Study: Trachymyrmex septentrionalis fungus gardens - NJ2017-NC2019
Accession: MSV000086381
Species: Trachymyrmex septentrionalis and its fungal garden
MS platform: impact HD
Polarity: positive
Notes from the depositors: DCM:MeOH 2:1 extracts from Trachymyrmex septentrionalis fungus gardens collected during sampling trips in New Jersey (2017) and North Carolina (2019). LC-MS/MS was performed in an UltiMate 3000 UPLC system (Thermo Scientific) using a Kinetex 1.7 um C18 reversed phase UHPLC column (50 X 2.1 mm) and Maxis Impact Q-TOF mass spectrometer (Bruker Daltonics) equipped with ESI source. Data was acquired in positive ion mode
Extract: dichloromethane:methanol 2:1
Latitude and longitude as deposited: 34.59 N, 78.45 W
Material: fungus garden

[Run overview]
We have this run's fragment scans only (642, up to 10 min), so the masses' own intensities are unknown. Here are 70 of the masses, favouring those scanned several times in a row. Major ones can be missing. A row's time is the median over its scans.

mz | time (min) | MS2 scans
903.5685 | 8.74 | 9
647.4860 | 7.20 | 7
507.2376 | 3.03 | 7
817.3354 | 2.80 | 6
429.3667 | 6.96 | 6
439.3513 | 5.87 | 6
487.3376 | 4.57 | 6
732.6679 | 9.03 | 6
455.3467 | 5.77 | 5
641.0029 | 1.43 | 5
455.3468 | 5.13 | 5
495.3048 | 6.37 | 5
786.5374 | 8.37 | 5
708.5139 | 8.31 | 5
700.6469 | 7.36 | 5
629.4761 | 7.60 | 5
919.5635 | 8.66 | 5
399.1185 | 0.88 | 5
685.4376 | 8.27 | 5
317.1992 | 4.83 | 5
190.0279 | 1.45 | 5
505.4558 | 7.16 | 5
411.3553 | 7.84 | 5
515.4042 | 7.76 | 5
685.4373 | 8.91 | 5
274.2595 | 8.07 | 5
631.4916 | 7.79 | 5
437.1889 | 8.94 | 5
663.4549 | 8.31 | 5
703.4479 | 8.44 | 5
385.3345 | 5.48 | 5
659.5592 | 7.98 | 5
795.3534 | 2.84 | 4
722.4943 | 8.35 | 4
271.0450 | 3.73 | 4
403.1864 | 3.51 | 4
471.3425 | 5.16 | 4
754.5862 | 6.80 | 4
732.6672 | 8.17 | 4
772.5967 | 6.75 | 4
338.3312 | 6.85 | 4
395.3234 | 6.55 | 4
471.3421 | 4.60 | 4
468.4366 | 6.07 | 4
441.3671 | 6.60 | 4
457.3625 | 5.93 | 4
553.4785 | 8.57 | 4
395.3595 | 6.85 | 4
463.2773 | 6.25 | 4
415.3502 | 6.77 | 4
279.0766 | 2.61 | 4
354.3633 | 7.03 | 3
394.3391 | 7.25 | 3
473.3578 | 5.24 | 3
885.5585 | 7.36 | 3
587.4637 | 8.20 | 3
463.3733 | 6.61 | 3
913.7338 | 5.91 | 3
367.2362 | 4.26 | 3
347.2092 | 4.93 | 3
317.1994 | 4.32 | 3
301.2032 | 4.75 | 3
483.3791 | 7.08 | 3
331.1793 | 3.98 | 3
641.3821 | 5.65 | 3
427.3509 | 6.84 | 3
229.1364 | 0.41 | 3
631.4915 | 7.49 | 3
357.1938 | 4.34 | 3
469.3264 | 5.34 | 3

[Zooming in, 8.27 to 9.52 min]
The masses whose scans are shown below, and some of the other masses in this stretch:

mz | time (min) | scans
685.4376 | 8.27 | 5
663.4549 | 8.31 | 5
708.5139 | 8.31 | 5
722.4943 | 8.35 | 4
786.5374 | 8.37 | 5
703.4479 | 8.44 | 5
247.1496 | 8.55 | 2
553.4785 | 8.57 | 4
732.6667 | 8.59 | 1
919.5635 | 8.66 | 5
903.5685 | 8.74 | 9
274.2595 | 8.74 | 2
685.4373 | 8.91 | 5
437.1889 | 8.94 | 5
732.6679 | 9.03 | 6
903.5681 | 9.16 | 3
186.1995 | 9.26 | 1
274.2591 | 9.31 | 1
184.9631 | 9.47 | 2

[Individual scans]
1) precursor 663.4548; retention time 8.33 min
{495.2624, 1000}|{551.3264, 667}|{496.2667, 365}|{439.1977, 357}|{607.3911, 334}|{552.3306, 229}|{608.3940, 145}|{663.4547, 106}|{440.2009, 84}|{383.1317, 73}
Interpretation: Composition C42H64O4P+; not identified further. A better scan would help confirm this.

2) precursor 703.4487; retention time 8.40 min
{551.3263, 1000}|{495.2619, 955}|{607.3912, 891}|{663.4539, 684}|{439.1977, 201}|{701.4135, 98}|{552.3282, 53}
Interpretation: Ion formula probably C42H65NaO5P+. Estimated probability 0.87.
Peak assignments:
551.3263 C32H49NaO4P+
607.3912 C38H56O4P+ (C4H9NaO lost)
663.4539 C42H64O4P+ (HNaO lost)

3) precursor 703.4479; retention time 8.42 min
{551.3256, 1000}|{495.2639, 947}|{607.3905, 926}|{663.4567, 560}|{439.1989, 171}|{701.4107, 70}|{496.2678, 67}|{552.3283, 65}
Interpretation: Ion formula probably C42H65NaO5P+. Estimated probability 0.87.
Peak assignments:
495.2639 C28H41NaO4P+
551.3256 C32H49NaO4P+

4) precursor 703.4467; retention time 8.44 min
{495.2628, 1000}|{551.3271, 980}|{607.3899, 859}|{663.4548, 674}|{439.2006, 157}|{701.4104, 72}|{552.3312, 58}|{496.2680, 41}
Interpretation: Ion formula probably C42H65NaO5P+. Estimated probability 0.87.
Peak assignments:
439.2006 C24H33NaO4P+
495.2628 C28H41NaO4P+
663.4548 C42H64O4P+ (HNaO lost)

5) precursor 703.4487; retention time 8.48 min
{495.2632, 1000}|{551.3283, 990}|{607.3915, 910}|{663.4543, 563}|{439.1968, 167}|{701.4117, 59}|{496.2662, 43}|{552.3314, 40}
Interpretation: Ion formula probably C42H65NaO5P+. Estimated probability 0.87.
Peak assignments:
495.2632 C28H41NaO4P+
551.3283 C34H48O4P+
607.3915 C38H56O4P+ (C4H9NaO lost)
663.4543 C42H64O4P+ (HNaO lost)

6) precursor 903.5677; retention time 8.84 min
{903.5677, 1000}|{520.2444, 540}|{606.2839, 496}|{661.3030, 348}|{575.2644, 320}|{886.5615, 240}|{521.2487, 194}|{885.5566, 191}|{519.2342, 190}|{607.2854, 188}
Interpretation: Ion C55H75N4O7+, likely [M+H]+ of C55H74N4O7; structure open. A better scan would help confirm this. Estimated probability 0.85.
Peak assignments:
520.2444 C29H34N3O6+
575.2644 C35H35N4O4+
606.2839 C38H40NO6+
661.3030 C39H41N4O6+
886.5615 C55H74N4O6+•
903.5677 precursor

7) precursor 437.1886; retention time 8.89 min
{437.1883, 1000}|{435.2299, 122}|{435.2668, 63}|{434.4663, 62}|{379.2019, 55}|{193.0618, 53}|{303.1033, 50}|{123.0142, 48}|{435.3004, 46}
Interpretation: Ion formula probably C25H29N2O3S+. A better scan would help confirm this.

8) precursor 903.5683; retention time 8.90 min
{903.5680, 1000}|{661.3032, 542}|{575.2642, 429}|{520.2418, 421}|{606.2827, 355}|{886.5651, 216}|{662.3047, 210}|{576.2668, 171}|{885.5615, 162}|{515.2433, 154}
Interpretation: Ion formula probably C55H75N4O7+. The call may need more than this one scan. Estimated probability 0.57.
Peak assignments:
575.2642 C35H35N4O4+
606.2827 C36H38N4O5+•
661.3032 C39H41N4O6+
903.5680 precursor

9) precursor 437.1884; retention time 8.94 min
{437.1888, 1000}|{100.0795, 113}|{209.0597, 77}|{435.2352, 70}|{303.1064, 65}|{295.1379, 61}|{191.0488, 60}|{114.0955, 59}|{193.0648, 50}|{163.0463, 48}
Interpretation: Ion formula probably C25H29N2O3S+. A better scan would help confirm this.

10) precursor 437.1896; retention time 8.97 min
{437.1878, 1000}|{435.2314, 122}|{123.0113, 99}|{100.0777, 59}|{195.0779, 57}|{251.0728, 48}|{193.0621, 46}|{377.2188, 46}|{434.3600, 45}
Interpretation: Ion formula probably C25H29N2O3S+. A better scan would help confirm this.

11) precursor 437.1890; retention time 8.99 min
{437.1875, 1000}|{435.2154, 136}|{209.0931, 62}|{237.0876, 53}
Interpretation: Ion formula probably C25H29N2O3S+. A better scan would help confirm this.

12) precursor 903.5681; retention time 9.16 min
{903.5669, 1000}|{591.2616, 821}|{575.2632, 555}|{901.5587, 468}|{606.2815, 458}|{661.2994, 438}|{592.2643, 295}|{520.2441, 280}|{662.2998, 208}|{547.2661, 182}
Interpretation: Ion formula probably C55H75N4O7+. The call may need more than this one scan.

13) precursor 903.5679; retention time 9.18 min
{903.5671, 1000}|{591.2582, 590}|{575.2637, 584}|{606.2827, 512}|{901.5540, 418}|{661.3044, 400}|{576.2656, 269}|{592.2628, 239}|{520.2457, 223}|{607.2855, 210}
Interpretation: Ion formula probably C55H75N4O7+. The call may need more than this one scan.

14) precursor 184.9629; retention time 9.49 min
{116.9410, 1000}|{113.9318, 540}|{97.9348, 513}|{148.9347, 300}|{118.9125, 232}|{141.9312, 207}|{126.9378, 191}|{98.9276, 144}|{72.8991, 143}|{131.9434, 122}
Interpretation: Reads as inorganic or metal-containing ion. Estimated probability 0.80.

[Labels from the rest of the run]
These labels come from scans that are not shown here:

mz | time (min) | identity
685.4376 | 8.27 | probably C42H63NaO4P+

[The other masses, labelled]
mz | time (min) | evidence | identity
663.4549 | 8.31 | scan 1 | probably C42H64O4P+
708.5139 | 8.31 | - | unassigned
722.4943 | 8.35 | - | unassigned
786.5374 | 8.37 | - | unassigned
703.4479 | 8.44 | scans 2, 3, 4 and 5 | tentatively C42H65NaO5P+
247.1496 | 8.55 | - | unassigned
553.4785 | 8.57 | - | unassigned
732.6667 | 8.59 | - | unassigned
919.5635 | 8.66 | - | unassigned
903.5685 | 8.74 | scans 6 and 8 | probably C55H74N4O7 [M+H]+
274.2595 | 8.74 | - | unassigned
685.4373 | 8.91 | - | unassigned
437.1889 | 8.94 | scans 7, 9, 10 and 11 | tentatively C25H29N2O3S+
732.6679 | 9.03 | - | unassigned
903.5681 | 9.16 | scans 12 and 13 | tentatively C55H75N4O7+
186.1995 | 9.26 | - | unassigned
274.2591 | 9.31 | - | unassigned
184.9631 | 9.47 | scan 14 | probably an inorganic or metal-containing ion